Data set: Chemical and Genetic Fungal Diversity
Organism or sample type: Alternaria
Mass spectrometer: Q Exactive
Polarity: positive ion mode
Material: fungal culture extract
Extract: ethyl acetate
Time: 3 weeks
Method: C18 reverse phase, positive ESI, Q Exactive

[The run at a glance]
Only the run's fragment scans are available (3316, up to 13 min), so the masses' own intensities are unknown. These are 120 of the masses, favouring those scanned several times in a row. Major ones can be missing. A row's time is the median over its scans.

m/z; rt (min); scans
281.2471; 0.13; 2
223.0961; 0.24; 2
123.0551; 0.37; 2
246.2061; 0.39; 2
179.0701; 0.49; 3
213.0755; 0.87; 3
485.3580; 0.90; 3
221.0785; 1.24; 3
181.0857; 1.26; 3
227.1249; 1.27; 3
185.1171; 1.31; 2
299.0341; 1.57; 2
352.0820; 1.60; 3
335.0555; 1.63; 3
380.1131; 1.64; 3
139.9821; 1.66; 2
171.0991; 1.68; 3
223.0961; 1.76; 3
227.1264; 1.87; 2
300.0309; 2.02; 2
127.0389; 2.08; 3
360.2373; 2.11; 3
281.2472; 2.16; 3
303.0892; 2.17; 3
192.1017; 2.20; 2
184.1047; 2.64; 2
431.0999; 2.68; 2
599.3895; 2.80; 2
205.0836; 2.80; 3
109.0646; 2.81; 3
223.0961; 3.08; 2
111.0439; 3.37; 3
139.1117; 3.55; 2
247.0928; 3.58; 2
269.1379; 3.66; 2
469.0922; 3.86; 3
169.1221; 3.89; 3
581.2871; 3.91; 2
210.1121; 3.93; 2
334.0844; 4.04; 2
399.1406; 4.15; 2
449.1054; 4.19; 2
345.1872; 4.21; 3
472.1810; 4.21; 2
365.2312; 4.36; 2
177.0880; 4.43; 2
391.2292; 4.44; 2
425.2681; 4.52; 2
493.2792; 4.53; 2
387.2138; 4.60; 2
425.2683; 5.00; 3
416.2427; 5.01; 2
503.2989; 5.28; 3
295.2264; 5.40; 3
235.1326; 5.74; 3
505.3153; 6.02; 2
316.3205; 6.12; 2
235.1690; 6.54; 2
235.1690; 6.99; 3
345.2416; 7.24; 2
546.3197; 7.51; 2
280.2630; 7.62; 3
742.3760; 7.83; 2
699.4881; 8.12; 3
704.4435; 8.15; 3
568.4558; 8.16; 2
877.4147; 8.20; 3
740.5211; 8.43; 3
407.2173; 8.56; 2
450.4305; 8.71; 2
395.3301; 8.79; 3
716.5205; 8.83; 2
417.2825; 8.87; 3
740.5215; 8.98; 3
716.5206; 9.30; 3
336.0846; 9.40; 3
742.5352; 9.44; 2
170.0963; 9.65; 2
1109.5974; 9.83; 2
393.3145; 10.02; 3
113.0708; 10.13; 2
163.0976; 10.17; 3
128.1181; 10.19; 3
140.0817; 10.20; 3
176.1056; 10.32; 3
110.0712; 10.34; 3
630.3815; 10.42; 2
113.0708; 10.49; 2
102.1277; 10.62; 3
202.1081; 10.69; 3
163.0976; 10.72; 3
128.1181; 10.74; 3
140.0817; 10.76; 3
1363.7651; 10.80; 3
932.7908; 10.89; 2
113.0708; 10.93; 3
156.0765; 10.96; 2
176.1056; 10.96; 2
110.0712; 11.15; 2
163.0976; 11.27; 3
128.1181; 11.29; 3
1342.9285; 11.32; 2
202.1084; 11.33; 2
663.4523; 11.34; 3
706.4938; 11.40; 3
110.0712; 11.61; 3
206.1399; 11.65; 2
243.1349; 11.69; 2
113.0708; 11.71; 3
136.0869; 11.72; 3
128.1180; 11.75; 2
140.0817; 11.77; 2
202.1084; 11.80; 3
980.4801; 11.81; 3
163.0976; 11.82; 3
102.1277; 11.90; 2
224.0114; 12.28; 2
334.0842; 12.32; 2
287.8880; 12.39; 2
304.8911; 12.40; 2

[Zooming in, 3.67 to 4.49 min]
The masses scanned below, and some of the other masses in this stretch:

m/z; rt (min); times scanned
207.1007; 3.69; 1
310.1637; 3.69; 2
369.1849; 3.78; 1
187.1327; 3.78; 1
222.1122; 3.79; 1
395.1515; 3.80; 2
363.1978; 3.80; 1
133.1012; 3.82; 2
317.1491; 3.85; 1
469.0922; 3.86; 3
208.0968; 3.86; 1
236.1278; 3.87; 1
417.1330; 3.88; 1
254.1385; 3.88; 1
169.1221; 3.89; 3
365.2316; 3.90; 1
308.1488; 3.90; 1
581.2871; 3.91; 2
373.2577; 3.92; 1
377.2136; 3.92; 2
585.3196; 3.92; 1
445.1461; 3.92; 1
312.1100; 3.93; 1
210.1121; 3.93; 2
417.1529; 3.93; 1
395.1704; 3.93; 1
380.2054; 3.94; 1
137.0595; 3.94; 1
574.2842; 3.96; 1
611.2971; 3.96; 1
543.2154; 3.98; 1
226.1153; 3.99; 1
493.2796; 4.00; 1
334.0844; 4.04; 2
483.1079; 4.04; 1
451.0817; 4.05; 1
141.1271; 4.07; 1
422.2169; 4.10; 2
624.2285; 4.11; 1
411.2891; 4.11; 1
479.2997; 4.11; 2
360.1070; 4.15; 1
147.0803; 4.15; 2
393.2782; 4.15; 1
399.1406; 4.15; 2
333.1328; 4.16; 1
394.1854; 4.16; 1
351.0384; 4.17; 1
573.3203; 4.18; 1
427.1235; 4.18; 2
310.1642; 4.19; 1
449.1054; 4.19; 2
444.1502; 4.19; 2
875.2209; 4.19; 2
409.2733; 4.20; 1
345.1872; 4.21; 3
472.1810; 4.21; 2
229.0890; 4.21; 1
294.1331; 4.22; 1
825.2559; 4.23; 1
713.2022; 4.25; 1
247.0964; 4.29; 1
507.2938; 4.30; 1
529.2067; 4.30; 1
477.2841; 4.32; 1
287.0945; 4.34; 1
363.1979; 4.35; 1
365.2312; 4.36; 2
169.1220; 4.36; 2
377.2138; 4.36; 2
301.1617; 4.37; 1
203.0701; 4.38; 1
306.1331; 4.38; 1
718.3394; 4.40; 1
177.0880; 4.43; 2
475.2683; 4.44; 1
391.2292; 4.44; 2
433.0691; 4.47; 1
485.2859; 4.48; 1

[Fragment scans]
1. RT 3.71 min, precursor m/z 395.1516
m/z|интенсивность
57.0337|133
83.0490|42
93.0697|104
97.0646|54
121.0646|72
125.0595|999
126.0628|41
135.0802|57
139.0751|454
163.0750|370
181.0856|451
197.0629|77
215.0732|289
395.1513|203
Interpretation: Ion formula probably C20H27O6S+. Another ion of the same compound would help confirm this. (p = 0.84).
Peak formulas, by exact mass:
  57.0337: C3H5O+
  83.0490: C5H7O+
  93.0697: C7H9+
  97.0646: C6H9O+
  121.0646: C8H9O+
  125.0595: C7H9O2+
  135.0802: C9H11O+
  139.0751: C8H11O2+
  163.0750: C10H11O2+
  181.0856: C10H13O3+
  197.0629: C10H13O2S+
  215.0732: C10H15O3S+
  395.1513: C20H27O6S+ precursor

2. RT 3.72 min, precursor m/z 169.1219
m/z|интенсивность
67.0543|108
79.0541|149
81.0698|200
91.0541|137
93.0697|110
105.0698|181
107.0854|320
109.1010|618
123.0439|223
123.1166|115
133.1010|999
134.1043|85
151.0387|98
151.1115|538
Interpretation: Composition C10H17O2+; not identified further. (p = 1.00).
Peak formulas, by exact mass:
  67.0543: C5H7+
  79.0541: C6H7+ (loss of C4H10O2)
  81.0698: C6H9+ (loss of C4H8O2)
  91.0541: C7H7+
  93.0697: C7H9+ (loss of C3H8O2)
  105.0698: C8H9+
  107.0854: C8H11+ (loss of C2H6O2)
  109.1010: C8H13+ (loss of C2H4O2)
  123.1166: C9H15+ (loss of CH2O2)
  133.1010: C10H13+ (loss of 2 H2O)
  151.1115: C10H15O+ (loss of H2O)

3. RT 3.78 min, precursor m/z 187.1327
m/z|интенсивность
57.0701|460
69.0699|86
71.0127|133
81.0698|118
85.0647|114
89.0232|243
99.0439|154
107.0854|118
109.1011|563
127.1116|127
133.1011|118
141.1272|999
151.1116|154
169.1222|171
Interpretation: Likely formula C10H18O3 ([M+H]+, ion C10H19O3+). (p = 0.97).
Peak formulas, by exact mass:
  57.0701: C4H9+
  69.0699: C5H9+
  71.0127: C3H3O2+
  81.0698: C6H9+
  85.0647: C5H9O+
  89.0232: C3H5O3+ (loss of C7H14)
  99.0439: C5H7O2+ (loss of C5H12O)
  107.0854: C8H11+
  109.1011: C8H13+ (loss of C2H6O3)
  127.1116: C8H15O+ (loss of C2H4O2)
  133.1011: C10H13+ (loss of 3 H2O)
  141.1272: C9H17O+ (loss of CH2O2)
  151.1116: C10H15O+ (loss of 2 H2O)
  169.1222: C10H17O2+ (loss of H2O)

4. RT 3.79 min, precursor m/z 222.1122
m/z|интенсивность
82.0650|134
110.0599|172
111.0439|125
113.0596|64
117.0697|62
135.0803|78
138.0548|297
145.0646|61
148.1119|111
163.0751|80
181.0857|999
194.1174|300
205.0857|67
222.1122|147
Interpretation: Composition C12H16NO3+; not identified further. (p = 0.99).
Peak formulas, by exact mass:
  82.0650: C5H8N+
  110.0599: C6H8NO+
  111.0439: C6H7O2+
  113.0596: C6H9O2+
  117.0697: C9H9+
  135.0803: C9H11O+ (loss of C3H5NO2)
  138.0548: C7H8NO2+ (loss of C5H8O)
  145.0646: C10H9O+ (loss of C2H7NO2)
  148.1119: C10H14N+ (loss of C2H2O3)
  163.0751: C10H11O2+ (loss of C2H5NO)
  181.0857: C10H13O3+ (loss of C2H3N)
  194.1174: C11H16NO2+ (loss of CO)
  205.0857: C12H13O3+ (loss of NH3)
  222.1122: C12H16NO3+ precursor

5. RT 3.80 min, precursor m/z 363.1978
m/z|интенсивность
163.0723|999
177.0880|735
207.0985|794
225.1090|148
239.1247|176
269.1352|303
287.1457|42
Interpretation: Likely formula C13H26N6O6 ([M+H]+, ion C13H27N6O6+). (p = 0.94).
Peak formulas, by exact mass:
  163.0723: C6H7N6+
  177.0880: C7H9N6+
  269.1352: C10H17N6O3+
  287.1457: C10H19N6O4+ (loss of C3H8O2)
Possible structures for C13H26N6O6 [M+H]+ (probability):
  COCN(CO)c1nc(N(CO)COC)nc(N(COC)COC)n1: 0.46
  COCN(COC)c1nc(N(CO)CO)nc(N(COC)COC)n1: 0.23
  not listed: 0.31

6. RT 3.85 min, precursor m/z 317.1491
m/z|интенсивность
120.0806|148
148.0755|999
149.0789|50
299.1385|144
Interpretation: Ion formula probably C17H21N2O4+. (p = 0.81).
Peak formulas, by exact mass:
  120.0806: C8H10N+
  148.0755: C9H10NO+
  299.1385: C17H19N2O3+ (loss of H2O)

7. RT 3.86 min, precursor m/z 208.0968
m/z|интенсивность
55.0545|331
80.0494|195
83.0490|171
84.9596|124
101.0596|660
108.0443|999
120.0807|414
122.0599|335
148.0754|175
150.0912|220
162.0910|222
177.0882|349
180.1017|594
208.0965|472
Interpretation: Composition C11H14NO3+; not identified further. (p = 0.99).
Peak formulas, by exact mass:
  55.0545: C4H7+
  80.0494: C5H6N+
  83.0490: C5H7O+
  101.0596: C5H9O2+
  108.0443: C6H6NO+
  120.0807: C8H10N+ (loss of C3H4O3)
  122.0599: C7H8NO+ (loss of C4H6O2)
  148.0754: C9H10NO+ (loss of C2H4O2)
  150.0912: C9H12NO+ (loss of C2H2O2)
  162.0910: C10H12NO+ (loss of CH2O2)
  180.1017: C10H14NO2+ (loss of CO)
  208.0965: C11H14NO3+ precursor
Possible structures (probability):
  5-[2-formyl-5-(hydroxymethyl)pyrrol-1-yl]pentanoic acid, O=Cc1ccc(CO)n1CCCCC(=O)O as [M+H-H2O]+ (in silico): 0.06
  CC(C)C1C(=O)OCc2ccc(C=O)n21 as [M+H]+: 0.06
  CC(CC(=O)O)Cn1c(C=O)ccc1CO as [M+H-H2O]+ (in silico): 0.03
  not listed: 0.85

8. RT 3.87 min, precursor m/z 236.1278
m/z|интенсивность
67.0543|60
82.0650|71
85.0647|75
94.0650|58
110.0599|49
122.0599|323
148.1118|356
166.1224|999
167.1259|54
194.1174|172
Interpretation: Composition C13H18NO3+; not identified further. (p = 0.98).
Peak formulas, by exact mass:
  67.0543: C5H7+
  82.0650: C5H8N+
  85.0647: C5H9O+
  94.0650: C6H8N+
  110.0599: C6H8NO+
  122.0599: C7H8NO+
  148.1118: C10H14N+ (loss of C3H4O3)
  166.1224: C10H16NO+ (loss of C3H2O2)
  194.1174: C11H16NO2+ (loss of C2H2O)

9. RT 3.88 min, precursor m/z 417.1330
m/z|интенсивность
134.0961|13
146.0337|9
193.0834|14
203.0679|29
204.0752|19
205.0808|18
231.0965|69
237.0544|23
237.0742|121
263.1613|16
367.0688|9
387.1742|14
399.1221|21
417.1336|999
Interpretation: Ion formula probably C20H26NaO6S+. Another ion of the same compound would help confirm this.

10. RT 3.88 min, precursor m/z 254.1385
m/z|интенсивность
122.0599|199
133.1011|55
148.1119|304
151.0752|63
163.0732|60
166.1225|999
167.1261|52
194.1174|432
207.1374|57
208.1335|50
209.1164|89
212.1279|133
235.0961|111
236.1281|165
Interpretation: Likely formula C13H19NO4 ([M+H]+, ion C13H20NO4+). (p = 0.94).
Peak formulas, by exact mass:
  122.0599: C7H8NO+
  133.1011: C10H13+
  148.1119: C10H14N+
  151.0752: C9H11O2+
  166.1225: C10H16NO+ (loss of C3H4O3)
  194.1174: C11H16NO2+ (loss of C2H4O2)
  208.1335: C12H18NO2+ (loss of CH2O2)
  209.1164: C12H17O3+ (loss of CH3NO)
  212.1279: C11H18NO3+ (loss of C2H2O)
  236.1281: C13H18NO3+ (loss of H2O)

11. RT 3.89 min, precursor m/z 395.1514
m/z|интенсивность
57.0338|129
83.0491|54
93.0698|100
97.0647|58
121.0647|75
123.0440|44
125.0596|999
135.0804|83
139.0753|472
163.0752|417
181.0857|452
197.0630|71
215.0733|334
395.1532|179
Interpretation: Ion formula probably C20H27O6S+. Another ion of the same compound would help confirm this. (p = 0.57).
Peak formulas, by exact mass:
  57.0338: C3H5O+
  83.0491: C5H7O+
  93.0698: C7H9+
  97.0647: C6H9O+
  121.0647: C8H9O+
  123.0440: C7H7O2+
  125.0596: C7H9O2+
  135.0804: C9H11O+
  139.0753: C8H11O2+
  163.0752: C10H11O2+
  181.0857: C10H13O3+
  197.0630: C10H13O2S+
  215.0733: C10H15O3S+
  395.1532: C20H27O6S+ precursor

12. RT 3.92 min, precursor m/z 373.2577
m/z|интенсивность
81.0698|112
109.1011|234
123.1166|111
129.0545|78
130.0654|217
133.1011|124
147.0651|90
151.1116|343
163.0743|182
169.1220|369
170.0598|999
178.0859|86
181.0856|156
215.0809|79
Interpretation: Ion formula probably C20H37O6+. (p = 0.76).
Peak formulas, by exact mass:
  81.0698: C6H9+
  109.1011: C8H13+
  123.1166: C9H15+
  129.0545: C6H9O3+
  133.1011: C10H13+
  147.0651: C6H11O4+
  151.1116: C10H15O+
  163.0743: C10H11O2+
  169.1220: C10H17O2+
  181.0856: C10H13O3+

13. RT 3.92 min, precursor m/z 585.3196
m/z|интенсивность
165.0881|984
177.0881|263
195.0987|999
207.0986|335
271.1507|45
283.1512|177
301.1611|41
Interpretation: Unassigned.

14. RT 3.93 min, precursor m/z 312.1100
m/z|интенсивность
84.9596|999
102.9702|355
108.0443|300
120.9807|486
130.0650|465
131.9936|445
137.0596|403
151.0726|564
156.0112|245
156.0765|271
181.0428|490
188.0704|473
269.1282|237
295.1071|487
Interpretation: Small ions: 156.0765 C6H10N3O2+, 137.0596 C8H9O2+, 130.0650 C9H8N+, 108.0443 C6H6NO+.

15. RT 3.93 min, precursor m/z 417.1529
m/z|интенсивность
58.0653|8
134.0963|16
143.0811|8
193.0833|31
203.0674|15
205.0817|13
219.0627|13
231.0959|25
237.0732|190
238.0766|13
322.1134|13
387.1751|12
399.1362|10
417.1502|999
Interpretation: Ion formula probably C20H26NaO8+. A better scan would help confirm this. (p = 0.51).
Peak formulas, by exact mass:
  193.0833: C9H14NaO3+
  203.0674: C10H12NaO3+
  219.0627: C10H12NaO4+
  237.0732: C10H14NaO5+
  417.1502: C20H26NaO8+ precursor

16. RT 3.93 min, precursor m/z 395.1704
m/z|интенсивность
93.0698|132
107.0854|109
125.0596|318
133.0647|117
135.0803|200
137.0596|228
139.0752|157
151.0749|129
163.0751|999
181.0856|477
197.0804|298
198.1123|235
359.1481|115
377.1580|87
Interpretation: Tentative formulas, best first: C21H23N4O4+ 0.86. If right, neutral C21H22N4O4, [M+H]+. Assuming C21H23N4O4+: fragment formulas: 198.1123 C10H16NO3+, 197.0804 C10H13O4+, 181.0856 C10H13O3+, 163.0751 C10H11O2+, 151.0749 C9H11O2+, 139.0752 C8H11O2+, 137.0596 C8H9O2+, 135.0803 C9H11O+, 133.0647 C9H9O+, 125.0596 C7H9O2+, 107.0854 C8H11+, 93.0698 C7H9+.

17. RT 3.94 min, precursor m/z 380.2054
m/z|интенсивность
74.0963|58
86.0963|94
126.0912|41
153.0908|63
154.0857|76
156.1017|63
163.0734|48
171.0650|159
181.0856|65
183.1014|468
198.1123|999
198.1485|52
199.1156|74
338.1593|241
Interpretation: Ion formula probably C20H30NO6+. A better scan would help confirm this. (p = 0.87).
Peak formulas, by exact mass:
  153.0908: C9H13O2+
  154.0857: C8H12NO2+
  156.1017: C8H14NO2+
  171.0650: C8H11O4+
  181.0856: C10H13O3+
  183.1014: C10H15O3+
  198.1123: C10H16NO3+
  198.1485: C11H20NO2+
  338.1593: C17H24NO6+ (loss of C3H6)

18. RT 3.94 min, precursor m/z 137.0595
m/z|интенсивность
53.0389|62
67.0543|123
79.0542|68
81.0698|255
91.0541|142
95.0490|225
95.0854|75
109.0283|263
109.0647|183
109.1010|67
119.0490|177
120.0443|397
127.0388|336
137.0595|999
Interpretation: Composition C8H9O2+; not identified further. (p = 1.00).
Peak formulas, by exact mass:
  53.0389: C4H5+ (loss of C4H4O2)
  67.0543: C5H7+ (loss of C3H2O2)
  79.0542: C6H7+ (loss of C2H2O2)
  81.0698: C6H9+ (loss of C2O2)
  91.0541: C7H7+ (loss of CH2O2)
  95.0490: C6H7O+ (loss of C2H2O)
  109.0283: C6H5O2+ (loss of C2H4)
  109.0647: C7H9O+ (loss of CO)
  119.0490: C8H7O+ (loss of H2O)
  137.0595: C8H9O2+ precursor

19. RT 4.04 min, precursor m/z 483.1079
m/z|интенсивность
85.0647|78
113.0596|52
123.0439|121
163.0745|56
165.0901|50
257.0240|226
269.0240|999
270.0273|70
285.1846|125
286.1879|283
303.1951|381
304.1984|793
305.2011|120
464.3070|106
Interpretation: Small ions: 123.0439 C7H7O2+, 113.0596 C6H9O2+, 85.0647 C5H9O+.

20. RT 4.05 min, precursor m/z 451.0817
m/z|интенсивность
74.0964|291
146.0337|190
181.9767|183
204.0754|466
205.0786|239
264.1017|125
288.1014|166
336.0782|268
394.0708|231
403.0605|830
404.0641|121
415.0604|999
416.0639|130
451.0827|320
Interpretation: Precursor loses 2 H2O to 415.0604. Small ions: 74.0964 C4H12N+.

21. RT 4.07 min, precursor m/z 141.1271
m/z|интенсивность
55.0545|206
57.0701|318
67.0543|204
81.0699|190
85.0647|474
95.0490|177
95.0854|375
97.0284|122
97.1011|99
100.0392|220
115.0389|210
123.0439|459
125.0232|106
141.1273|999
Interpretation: Precursor loses C2H6O to 95.0854, C4H8 to 85.0647. Small ions: 97.1011 C7H13+, 95.0854 C7H11+, 85.0647 C5H9O+, 81.0699 C6H9+, 67.0543 C5H7+, 57.0701 C4H9+, 55.0545 C4H7+.

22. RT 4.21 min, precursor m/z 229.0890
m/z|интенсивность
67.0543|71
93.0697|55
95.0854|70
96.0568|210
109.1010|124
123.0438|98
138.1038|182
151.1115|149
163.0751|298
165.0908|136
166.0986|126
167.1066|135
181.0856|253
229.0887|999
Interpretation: Composition C11H17O3S+; not identified further. (p = 0.94).
Peak formulas, by exact mass:
  67.0543: C5H7+
  93.0697: C7H9+
  95.0854: C7H11+
  109.1010: C8H13+
  123.0438: C7H7O2+
  151.1115: C10H15O+ (loss of CH2O2S)
  163.0751: C10H11O2+
  165.0908: C10H13O2+ (loss of CH4OS)
  166.0986: C10H14O2+•
  167.1066: C10H15O2+ (loss of CH2OS)
  181.0856: C10H13O3+ (loss of CH4S)
  229.0887: C11H17O3S+ precursor

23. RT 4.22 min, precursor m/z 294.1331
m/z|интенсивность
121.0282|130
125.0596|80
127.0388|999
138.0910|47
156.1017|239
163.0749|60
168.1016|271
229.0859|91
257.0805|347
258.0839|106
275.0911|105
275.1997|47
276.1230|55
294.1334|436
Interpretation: Likely formula C15H19NO5 ([M+H]+, ion C15H20NO5+). (p = 0.93).
Peak formulas, by exact mass:
  121.0282: C7H5O2+
  125.0596: C7H9O2+
  127.0388: C6H7O3+
  138.0910: C8H12NO+
  156.1017: C8H14NO2+
  163.0749: C10H11O2+
  168.1016: C9H14NO2+
  229.0859: C14H13O3+
  276.1230: C15H18NO4+ (loss of H2O)
  294.1334: C15H20NO5+ precursor

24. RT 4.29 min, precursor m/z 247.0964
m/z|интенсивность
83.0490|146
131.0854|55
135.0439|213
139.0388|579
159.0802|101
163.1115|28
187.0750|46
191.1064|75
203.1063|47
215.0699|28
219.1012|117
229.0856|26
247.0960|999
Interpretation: Composition C14H15O4+; not identified further. (p = 1.00).
Peak formulas, by exact mass:
  83.0490: C5H7O+
  131.0854: C10H11+
  135.0439: C8H7O2+
  139.0388: C7H7O3+
  159.0802: C11H11O+ (loss of C3H4O3)
  163.1115: C11H15O+ (loss of C3O3)
  187.0750: C12H11O2+ (loss of C2H4O2)
  191.1064: C12H15O2+ (loss of C2O2)
  203.1063: C13H15O2+ (loss of CO2)
  215.0699: C13H11O3+ (loss of CH4O)
  219.1012: C13H15O3+ (loss of CO)
  229.0856: C14H13O3+ (loss of H2O)
  247.0960: C14H15O4+ precursor

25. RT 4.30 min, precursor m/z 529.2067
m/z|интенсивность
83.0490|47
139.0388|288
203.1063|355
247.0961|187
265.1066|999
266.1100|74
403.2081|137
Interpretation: Composition C28H33O10+; not identified further. (p = 0.99).
Peak formulas, by exact mass:
  83.0490: C5H7O+
  139.0388: C7H7O3+
  203.1063: C13H15O2+
  247.0961: C14H15O4+
  265.1066: C14H17O5+

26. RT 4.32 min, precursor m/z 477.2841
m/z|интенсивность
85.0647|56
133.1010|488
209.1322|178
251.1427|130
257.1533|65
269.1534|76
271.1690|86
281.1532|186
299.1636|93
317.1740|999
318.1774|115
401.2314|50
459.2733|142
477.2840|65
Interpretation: Composition C27H41O7+; not identified further. (p = 0.95).
Peak formulas, by exact mass:
  85.0647: C5H9O+
  133.1010: C10H13+
  209.1322: C16H17+
  251.1427: C18H19O+
  257.1533: C17H21O2+
  269.1534: C18H21O2+
  271.1690: C18H23O2+
  299.1636: C19H23O3+
  317.1740: C19H25O4+
  401.2314: C24H33O5+ (loss of C3H8O2)
  459.2733: C27H39O6+ (loss of H2O)
  477.2840: C27H41O7+ precursor

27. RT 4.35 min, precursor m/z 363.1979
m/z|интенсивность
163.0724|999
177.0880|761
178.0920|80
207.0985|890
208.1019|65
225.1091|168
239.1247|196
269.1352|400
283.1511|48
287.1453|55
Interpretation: Likely formula C13H26N6O6 ([M+H]+, ion C13H27N6O6+). (p = 0.94).
Peak formulas, by exact mass:
  163.0724: C6H7N6+
  177.0880: C7H9N6+
  269.1352: C10H17N6O3+
  283.1511: C11H19N6O3+
  287.1453: C10H19N6O4+ (loss of C3H8O2)
Possible structures for C13H26N6O6 [M+H]+ (probability):
  COCN(CO)c1nc(N(CO)COC)nc(N(COC)COC)n1: 0.46
  COCN(COC)c1nc(N(CO)CO)nc(N(COC)COC)n1: 0.23
  not listed: 0.31

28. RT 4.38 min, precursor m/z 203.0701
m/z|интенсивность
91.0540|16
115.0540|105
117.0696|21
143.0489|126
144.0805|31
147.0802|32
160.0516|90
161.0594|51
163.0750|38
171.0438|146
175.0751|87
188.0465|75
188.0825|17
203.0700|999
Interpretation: Composition C12H11O3+; not identified further. (p = 1.00).
Peak formulas, by exact mass:
  91.0540: C7H7+
  115.0540: C9H7+ (loss of C3H4O3)
  117.0696: C9H9+ (loss of C3H2O3)
  143.0489: C10H7O+ (loss of C2H4O2)
  147.0802: C10H11O+ (loss of C2O2)
  160.0516: C10H8O2+•
  161.0594: C10H9O2+ (loss of C2H2O)
  171.0438: C11H7O2+ (loss of CH4O)
  175.0751: C11H11O2+ (loss of CO)
  188.0465: C11H8O3+•
  203.0700: C12H11O3+ precursor

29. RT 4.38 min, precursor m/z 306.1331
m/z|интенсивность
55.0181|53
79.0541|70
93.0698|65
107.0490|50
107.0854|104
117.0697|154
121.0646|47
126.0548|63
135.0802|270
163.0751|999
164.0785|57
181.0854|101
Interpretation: Composition C16H20NO5+; not identified further. (p = 1.00).
Peak formulas, by exact mass:
  55.0181: C3H3O+
  79.0541: C6H7+
  93.0698: C7H9+
  107.0490: C7H7O+
  107.0854: C8H11+
  117.0697: C9H9+
  121.0646: C8H9O+
  126.0548: C6H8NO2+
  135.0802: C9H11O+
  163.0751: C10H11O2+
  181.0854: C10H13O3+

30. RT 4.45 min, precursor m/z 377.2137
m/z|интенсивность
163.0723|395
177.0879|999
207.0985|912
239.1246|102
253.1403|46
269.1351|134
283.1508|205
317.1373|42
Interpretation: C14H28N6O6, [M+H]+, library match (level 2). SMILES COCN(CO)c1nc(N(COC)COC)nc(N(COC)COC)n1.
Peak formulas, by exact mass:
  163.0723: C6H7N6+
  177.0879: C7H9N6+
  207.0985: C8H11N6O+
  283.1508: C11H19N6O3+

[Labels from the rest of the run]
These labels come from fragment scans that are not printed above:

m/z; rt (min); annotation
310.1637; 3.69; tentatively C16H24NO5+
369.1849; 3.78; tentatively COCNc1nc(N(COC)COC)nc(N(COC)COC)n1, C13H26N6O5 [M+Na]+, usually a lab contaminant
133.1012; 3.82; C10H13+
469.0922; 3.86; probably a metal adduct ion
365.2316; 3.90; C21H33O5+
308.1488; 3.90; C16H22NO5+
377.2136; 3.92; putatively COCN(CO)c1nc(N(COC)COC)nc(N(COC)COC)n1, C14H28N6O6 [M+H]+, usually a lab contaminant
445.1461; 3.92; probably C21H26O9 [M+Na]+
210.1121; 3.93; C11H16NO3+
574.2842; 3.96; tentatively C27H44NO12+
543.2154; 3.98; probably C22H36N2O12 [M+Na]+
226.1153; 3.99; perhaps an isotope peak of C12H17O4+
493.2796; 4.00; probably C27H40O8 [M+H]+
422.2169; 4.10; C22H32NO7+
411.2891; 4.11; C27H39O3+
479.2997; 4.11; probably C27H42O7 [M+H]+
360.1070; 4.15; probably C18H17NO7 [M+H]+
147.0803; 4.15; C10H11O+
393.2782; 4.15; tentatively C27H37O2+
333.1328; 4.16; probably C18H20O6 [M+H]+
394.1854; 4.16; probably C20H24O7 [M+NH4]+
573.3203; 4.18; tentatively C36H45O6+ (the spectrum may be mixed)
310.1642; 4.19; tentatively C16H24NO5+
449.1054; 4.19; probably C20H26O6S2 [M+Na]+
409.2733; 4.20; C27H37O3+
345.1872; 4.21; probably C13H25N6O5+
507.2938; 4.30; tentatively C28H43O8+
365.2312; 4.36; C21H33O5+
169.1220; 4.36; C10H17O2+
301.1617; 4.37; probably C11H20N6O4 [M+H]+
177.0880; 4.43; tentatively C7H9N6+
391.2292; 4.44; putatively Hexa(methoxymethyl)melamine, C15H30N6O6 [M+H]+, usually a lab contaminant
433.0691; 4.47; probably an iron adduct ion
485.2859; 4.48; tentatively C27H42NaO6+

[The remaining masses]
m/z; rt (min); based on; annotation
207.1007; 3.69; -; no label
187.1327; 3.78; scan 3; probably C10H18O3 [M+H]+
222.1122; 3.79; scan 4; C12H16NO3+
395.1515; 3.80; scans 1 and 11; tentatively C20H27O6S+
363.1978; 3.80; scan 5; probably C13H26N6O6 [M+H]+
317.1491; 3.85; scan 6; tentatively C17H21N2O4+
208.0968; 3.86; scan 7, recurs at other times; C11H14NO3+ (perhaps background, or a peak's tail)
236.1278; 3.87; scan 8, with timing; probably [M+H-H2O]+ of the molecule that gives 254.1385 (C13H19NO4)
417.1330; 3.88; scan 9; tentatively C20H26NaO6S+
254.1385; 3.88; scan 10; probably C13H19NO4 [M+H]+
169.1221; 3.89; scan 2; C10H17O2+
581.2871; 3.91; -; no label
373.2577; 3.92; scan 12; tentatively C20H37O6+
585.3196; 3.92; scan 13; no label
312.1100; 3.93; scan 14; no label
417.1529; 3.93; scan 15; tentatively C20H26NaO8+
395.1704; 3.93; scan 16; no label
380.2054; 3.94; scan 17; tentatively C20H30NO6+
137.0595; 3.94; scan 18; C8H9O2+
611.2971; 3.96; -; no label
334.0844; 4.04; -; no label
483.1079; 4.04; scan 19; no label
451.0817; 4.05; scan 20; no label
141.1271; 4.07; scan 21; no label
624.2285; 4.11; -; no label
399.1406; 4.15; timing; probably [M+Na]+ of the molecule that gives 394.1854 (C20H24O7)
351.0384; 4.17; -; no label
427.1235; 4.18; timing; probably [M+H]+ of the molecule that gives 449.1054 (C20H26O6S2)
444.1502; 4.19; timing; probably [M+NH4]+ of the molecule that gives 449.1054 (C20H26O6S2)
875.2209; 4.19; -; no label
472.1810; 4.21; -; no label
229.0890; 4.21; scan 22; C11H17O3S+
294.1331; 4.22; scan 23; probably C15H19NO5 [M+H]+
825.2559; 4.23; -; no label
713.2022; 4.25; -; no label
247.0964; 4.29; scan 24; C14H15O4+
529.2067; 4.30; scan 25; C28H33O10+
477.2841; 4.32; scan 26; C27H41O7+
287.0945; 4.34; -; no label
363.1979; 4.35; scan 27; probably C13H26N6O6 [M+H]+
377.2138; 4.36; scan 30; putatively COCN(CO)c1nc(N(COC)COC)nc(N(COC)COC)n1, C14H28N6O6 [M+H]+, usually a lab contaminant
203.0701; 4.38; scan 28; C12H11O3+
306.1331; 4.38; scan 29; C16H20NO5+
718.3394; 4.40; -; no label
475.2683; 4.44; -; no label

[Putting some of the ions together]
- At 3.88 min, 2 masses probably come from one molecule, C13H19NO4: 254.1385 [M+H]+ and 236.1278 [M+H-H2O]+.
- At 4.16 min, 2 masses probably come from one molecule, C20H24O7: 394.1854 [M+NH4]+ and 399.1406 [M+Na]+.
- At 4.19 min, 3 masses probably come from one molecule, C20H26O6S2: 449.1054 [M+Na]+, 427.1235 [M+H]+ and 444.1502 [M+NH4]+.